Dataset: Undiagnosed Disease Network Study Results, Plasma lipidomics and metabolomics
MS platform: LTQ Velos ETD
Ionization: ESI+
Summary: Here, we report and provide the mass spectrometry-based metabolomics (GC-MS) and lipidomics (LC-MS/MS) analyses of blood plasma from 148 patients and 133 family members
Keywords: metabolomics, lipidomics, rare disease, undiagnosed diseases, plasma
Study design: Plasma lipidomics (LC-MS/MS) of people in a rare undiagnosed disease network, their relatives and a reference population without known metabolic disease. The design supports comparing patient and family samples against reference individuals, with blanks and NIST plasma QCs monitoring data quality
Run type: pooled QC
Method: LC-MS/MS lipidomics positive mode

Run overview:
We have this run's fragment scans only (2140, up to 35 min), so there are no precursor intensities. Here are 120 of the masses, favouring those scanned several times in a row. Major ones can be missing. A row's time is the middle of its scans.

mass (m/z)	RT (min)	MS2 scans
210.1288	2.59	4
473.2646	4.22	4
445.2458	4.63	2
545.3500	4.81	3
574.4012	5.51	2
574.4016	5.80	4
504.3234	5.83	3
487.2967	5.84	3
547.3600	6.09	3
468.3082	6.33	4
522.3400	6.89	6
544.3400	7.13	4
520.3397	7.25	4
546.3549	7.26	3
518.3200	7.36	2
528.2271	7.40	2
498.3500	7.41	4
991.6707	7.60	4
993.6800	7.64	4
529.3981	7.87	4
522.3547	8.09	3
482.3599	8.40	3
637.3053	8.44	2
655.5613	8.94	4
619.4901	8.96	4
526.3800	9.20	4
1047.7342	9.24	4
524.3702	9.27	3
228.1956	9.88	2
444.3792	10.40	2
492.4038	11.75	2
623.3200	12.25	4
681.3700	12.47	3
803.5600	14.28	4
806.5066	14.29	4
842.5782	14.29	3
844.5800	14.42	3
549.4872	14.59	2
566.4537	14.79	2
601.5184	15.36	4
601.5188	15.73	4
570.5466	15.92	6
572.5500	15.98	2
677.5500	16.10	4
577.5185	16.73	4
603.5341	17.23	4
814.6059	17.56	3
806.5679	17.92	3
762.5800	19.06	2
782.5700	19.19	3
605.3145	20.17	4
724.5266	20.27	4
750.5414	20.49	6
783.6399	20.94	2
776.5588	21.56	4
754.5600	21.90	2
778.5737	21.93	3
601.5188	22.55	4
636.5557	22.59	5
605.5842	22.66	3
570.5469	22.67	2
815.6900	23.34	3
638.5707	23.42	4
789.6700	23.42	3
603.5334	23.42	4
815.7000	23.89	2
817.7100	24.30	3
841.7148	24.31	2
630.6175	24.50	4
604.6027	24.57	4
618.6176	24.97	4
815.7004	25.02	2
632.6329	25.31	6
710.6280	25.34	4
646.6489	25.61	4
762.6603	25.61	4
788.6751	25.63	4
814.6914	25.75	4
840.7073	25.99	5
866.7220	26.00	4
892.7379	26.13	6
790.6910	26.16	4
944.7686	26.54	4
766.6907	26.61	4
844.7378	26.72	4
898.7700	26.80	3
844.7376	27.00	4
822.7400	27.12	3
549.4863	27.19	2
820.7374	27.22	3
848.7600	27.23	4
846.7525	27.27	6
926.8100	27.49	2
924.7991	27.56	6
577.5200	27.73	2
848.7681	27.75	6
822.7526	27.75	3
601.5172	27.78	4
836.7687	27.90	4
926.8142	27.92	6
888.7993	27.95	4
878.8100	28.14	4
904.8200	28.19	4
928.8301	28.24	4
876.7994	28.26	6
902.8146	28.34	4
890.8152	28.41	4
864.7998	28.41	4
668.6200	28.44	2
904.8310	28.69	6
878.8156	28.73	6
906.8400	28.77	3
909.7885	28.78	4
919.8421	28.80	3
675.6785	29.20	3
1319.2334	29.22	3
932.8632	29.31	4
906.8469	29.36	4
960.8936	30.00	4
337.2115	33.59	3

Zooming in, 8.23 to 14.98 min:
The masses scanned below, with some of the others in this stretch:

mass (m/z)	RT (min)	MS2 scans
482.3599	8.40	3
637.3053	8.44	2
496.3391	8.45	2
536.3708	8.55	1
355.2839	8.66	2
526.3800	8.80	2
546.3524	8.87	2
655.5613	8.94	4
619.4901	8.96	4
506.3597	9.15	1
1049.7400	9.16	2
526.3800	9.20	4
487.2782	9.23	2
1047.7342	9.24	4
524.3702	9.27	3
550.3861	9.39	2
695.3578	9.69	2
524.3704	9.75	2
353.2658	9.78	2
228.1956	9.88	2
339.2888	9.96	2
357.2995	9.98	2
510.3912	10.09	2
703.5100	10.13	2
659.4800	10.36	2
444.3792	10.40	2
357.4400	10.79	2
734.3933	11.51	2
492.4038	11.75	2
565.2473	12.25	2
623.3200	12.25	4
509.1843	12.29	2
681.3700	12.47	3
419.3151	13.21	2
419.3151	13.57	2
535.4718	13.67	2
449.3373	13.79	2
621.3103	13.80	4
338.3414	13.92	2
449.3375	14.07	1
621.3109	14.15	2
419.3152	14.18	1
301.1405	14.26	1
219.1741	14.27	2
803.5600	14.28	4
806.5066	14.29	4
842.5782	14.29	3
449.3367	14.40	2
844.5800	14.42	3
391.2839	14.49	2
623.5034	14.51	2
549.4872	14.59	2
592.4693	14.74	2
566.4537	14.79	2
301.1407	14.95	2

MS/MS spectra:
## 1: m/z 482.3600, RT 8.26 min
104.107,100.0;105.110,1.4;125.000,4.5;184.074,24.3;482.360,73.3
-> Probably LPC O-16:0, C24H52NO6P, as [M+H]+. (p = 0.84).
Assigned peaks:
482.360 precursor
184.074 C5H15NO4P+
125.000 C2H6O4P+
104.107 C5H14NO+

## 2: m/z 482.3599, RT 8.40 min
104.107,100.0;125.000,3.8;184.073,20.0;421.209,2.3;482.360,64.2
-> Probably LPC O-16:0, C24H52NO6P, as [M+H]+. (p = 0.84).
Assigned peaks:
482.360 precursor
184.073 C5H15NO4P+
104.107 C5H14NO+

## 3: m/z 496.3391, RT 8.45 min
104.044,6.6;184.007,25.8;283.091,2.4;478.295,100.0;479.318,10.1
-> The ion is C24H51NO7P+. This scan alone may not settle the call. Much of the strong signal is not assigned to this ion.

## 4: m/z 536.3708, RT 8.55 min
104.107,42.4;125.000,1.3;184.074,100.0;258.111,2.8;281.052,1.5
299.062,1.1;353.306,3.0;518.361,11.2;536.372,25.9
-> Lipid: LPC 19:1 (C27H54NO7P, [M+H]+).
Assigned peaks:
536.372 precursor
518.361 C27H53NO6P+ (H2O lost)
184.074 C5H15NO4P+
104.107 C5H14NO+

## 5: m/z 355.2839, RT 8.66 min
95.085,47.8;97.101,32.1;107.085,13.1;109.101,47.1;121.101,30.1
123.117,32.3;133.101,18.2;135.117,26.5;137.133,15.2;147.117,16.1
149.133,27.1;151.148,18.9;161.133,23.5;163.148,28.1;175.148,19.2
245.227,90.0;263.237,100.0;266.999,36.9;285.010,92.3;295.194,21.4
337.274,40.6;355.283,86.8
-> Probably MG 18:2, C21H38O4, as [M+H]+. (p = 0.79).
Assigned peaks:
355.283 precursor
337.274 C21H37O3+ (H2O lost)
263.237 C18H31O+ (C3H8O3 lost)
245.227 C18H29+
175.148 C13H19+
163.148 C12H19+
161.133 C12H17+
151.148 C11H19+
149.133 C11H17+
147.117 C11H15+
137.133 C10H17+
135.117 C10H15+
133.101 C10H13+
123.117 C9H15+
121.101 C9H13+
109.101 C8H13+
107.085 C8H11+
97.101 C7H13+
95.085 C7H11+

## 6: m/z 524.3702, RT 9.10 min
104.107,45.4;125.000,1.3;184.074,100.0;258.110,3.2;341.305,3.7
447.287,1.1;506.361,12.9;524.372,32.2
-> Fragments are those of a lysophosphatidylcholine. Mass fits LPC 18:0, C26H54NO7P, as [M+H]+.
Assigned peaks:
524.372 precursor
506.361 C26H53NO6P+ (H2O lost)
184.074 C5H15NO4P+
104.107 C5H14NO+

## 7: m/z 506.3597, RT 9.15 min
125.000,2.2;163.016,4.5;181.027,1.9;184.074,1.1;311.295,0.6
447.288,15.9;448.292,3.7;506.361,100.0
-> C26H52NO6P, seen as [M+H]+: LPC O-18:2.
Assigned peaks:
506.361 precursor
447.288 C23H44O6P+ (C3H9N lost)
184.074 C5H15NO4P+
181.027 C5H10O5P+
163.016 C5H8O4P+
125.000 C2H6O4P+

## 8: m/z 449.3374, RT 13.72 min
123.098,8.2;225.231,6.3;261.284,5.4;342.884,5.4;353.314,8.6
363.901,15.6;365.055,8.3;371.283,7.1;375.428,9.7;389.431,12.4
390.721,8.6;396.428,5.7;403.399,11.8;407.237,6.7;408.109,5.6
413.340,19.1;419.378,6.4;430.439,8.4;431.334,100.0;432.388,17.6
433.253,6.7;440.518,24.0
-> Ion formula probably C26H45N2O4+. Much of the strong signal is not assigned to this ion.

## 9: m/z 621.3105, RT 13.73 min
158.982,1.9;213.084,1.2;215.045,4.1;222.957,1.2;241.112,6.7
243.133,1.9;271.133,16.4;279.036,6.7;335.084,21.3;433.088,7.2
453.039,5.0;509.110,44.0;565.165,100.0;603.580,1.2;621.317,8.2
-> The ion is C33H51O7P2+. This scan alone may not settle the call. Much of the strong signal is not assigned to this ion.

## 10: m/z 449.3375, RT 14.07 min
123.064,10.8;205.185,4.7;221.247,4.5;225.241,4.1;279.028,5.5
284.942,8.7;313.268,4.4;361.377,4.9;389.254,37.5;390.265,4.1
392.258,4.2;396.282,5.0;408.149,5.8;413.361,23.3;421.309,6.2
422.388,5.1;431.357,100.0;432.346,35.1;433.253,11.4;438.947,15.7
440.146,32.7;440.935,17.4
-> Ion formula probably C26H45N2O4+. This scan alone may not settle the call. Much of the strong signal is not assigned to this ion.

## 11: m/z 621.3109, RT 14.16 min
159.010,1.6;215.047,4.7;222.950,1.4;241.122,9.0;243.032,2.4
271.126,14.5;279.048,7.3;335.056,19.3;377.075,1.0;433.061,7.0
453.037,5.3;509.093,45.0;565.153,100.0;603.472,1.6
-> The ion is C33H51O7P2+. This scan alone may not settle the call. Much of the strong signal is not assigned to this ion.

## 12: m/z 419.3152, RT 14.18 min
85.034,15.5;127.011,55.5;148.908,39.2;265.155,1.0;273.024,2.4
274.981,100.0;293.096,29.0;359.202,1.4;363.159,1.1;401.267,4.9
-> Ion formula probably C26H43O4+. This scan alone may not settle the call. Much of the strong signal is not assigned to this ion.

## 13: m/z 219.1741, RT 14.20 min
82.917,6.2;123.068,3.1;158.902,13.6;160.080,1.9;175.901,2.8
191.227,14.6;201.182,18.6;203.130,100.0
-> The ion is C15H23O+. This scan alone may not settle the call. Much of the strong signal is not assigned to this ion.

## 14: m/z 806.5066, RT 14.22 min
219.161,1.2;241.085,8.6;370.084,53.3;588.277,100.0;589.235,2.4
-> Ion formula probably C48H69N3NaO6+. This scan alone may not settle the call. Much of the strong signal is not assigned to this ion.

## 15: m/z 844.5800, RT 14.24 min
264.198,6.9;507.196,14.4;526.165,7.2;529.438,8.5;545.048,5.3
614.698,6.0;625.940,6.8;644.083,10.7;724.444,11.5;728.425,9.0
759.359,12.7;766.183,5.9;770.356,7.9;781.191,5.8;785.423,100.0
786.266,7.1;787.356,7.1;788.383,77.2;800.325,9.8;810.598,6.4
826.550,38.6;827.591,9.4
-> Ion formula probably C49H83NO8P+. This scan alone may not settle the call. Much of the strong signal is not assigned to this ion.

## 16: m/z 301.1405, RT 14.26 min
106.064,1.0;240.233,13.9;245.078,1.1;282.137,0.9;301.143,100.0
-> Ion formula probably C16H22NaO4+.

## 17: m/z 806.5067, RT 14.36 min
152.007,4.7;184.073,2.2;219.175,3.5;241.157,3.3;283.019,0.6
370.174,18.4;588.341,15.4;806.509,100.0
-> Tentatively CC(C)Cc1cc(Cn2c(=O)n(Cc3cc(CC(C)C)c(O)c(C(C)(C)C)c3)c(=O)n(Cc3cc(CC(C)C)c(O)c(C(C)(C)C)c3)c2=O)cc(C(C)(C)C)c1O or a related isomer (C48H69N3O6, [M+Na]+). (p = 0.51). Likely class: Benzene and substituted derivatives.
Assigned peaks:
806.509 precursor
370.174 C18H25N3NaO4+
241.157 C15H22NaO+
219.175 C15H23O+
152.007 C3H3N3NaO3+

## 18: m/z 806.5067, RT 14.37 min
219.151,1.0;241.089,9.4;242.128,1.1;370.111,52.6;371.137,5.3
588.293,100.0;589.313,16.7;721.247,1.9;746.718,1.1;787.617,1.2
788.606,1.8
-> Ion formula probably C48H69N3NaO6+. This scan alone may not settle the call.

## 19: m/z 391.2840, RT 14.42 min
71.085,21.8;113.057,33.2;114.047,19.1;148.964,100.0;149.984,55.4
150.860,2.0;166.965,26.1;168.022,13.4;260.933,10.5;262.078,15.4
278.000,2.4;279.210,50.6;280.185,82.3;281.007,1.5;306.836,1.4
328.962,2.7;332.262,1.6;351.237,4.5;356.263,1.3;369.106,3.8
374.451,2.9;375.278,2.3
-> Ion formula probably C24H39O4+. This scan alone may not settle the call. Much of the strong signal is not assigned to this ion.

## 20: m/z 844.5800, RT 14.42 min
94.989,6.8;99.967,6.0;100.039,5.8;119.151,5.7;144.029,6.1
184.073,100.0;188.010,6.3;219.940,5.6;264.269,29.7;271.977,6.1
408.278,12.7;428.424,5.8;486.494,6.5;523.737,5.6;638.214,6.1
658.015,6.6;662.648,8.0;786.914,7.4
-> Ion formula probably C49H83NO8P+. This scan alone may not settle the call. (p = 0.72).
Assigned peaks:
428.424 C30H54N+
408.278 C24H41O3P+•
264.269 C18H34N+
184.073 C5H15NO4P+
144.029 C5H6NO4+
100.039 C4H6NO2+
94.989 CH4O3P+

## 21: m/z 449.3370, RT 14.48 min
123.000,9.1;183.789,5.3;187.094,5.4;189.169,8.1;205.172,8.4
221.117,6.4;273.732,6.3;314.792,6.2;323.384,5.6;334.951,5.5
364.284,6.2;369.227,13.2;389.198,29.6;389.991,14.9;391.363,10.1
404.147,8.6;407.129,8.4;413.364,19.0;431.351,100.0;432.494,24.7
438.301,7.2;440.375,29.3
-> Ion formula probably C26H45N2O4+. This scan alone may not settle the call. Much of the strong signal is not assigned to this ion.

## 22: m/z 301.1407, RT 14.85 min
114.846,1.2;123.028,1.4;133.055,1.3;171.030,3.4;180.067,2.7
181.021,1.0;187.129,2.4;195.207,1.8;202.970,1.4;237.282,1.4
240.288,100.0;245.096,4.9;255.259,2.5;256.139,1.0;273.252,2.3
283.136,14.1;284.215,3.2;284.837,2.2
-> Ion formula probably C16H22NaO4+. This scan alone may not settle the call. Much of the strong signal is not assigned to this ion.

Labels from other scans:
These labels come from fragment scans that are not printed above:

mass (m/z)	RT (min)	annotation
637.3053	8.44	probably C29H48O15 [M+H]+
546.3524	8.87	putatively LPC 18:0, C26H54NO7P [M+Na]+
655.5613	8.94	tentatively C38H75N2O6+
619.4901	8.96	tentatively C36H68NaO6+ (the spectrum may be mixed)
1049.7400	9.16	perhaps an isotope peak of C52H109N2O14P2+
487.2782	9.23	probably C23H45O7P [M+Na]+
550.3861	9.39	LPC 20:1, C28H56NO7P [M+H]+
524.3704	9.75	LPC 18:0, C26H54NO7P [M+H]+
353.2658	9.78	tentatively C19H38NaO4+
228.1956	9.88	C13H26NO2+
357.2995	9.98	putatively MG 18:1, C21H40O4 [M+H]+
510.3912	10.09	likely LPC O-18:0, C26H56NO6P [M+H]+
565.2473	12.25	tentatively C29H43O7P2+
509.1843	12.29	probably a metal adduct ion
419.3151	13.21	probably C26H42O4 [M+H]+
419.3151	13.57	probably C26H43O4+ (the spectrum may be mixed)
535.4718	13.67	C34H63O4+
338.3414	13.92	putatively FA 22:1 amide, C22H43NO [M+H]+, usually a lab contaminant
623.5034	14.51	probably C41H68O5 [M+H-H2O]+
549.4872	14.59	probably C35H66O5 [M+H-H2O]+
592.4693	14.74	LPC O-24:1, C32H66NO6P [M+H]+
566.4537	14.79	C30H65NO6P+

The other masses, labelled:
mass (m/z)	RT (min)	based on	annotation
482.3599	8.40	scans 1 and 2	likely LPC O-16:0, C24H52NO6P [M+H]+
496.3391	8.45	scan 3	probably C24H51NO7P+ (the spectrum may be mixed)
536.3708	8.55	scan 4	LPC 19:1, C27H54NO7P [M+H]+
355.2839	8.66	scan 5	likely MG 18:2, C21H38O4 [M+H]+
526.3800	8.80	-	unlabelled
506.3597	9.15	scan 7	putatively LPC O-18:2, C26H52NO6P [M+H]+
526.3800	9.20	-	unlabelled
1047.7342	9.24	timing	probably [2M+H]+ of the molecule that gives 524.3702 (LPC 18:0)
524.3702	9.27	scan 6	LPC 18:0, C26H54NO7P [M+H]+
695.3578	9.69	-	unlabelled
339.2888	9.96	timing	probably [M+H-H2O]+ of the molecule that gives 357.2995 (putatively MG 18:1)
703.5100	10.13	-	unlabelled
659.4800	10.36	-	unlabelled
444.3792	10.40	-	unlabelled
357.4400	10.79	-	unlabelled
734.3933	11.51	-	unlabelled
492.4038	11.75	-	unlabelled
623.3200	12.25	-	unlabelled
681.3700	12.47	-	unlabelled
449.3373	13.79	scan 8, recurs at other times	tentatively C26H45N2O4+ (the spectrum may be mixed) (perhaps background, or a peak's tail)
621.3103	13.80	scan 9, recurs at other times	probably C33H51O7P2+ (the spectrum may be mixed) (perhaps background, or a peak's tail)
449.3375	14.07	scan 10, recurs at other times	tentatively C26H45N2O4+ (the spectrum may be mixed) (perhaps background, or a peak's tail)
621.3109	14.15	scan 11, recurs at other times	probably C33H51O7P2+ (the spectrum may be mixed) (perhaps background, or a peak's tail)
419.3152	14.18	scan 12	tentatively C26H43O4+ (the spectrum may be mixed)
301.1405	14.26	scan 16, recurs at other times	tentatively C16H22NaO4+ (perhaps background, or a peak's tail)
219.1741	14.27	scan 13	probably C15H23O+ (the spectrum may be mixed)
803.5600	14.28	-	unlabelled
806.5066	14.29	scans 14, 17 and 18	tentatively CC(C)Cc1cc(Cn2c(=O)n(Cc3cc(CC(C)C)c(O)c(C(C)(C)C)c3)c(=O)n(Cc3cc(CC(C)C)c(O)c(C(C)(C)C)c3)c2=O)cc(C(C)(C)C)c1O or an isomer, C48H69N3O6 [M+Na]+, usually a lab contaminant
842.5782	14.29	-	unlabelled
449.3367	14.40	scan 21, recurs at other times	tentatively C26H45N2O4+ (the spectrum may be mixed) (perhaps background, or a peak's tail)
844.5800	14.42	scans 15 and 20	tentatively C49H83NO8P+ (the spectrum may be mixed)
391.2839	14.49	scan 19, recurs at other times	tentatively C24H39O4+ (the spectrum may be mixed) (perhaps background, or a peak's tail)
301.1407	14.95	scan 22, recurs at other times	tentatively C16H22NaO4+ (the spectrum may be mixed) (perhaps background, or a peak's tail)

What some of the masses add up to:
- At 9.27 min, 2 masses probably come from one molecule, LPC 18:0 (C26H54NO7P): 524.3702 [M+H]+ and 1047.7342 [2M+H]+.
- At 9.98 min, 2 masses probably come from one molecule, putatively MG 18:1 (C21H40O4): 357.2995 [M+H]+ and 339.2888 [M+H-H2O]+.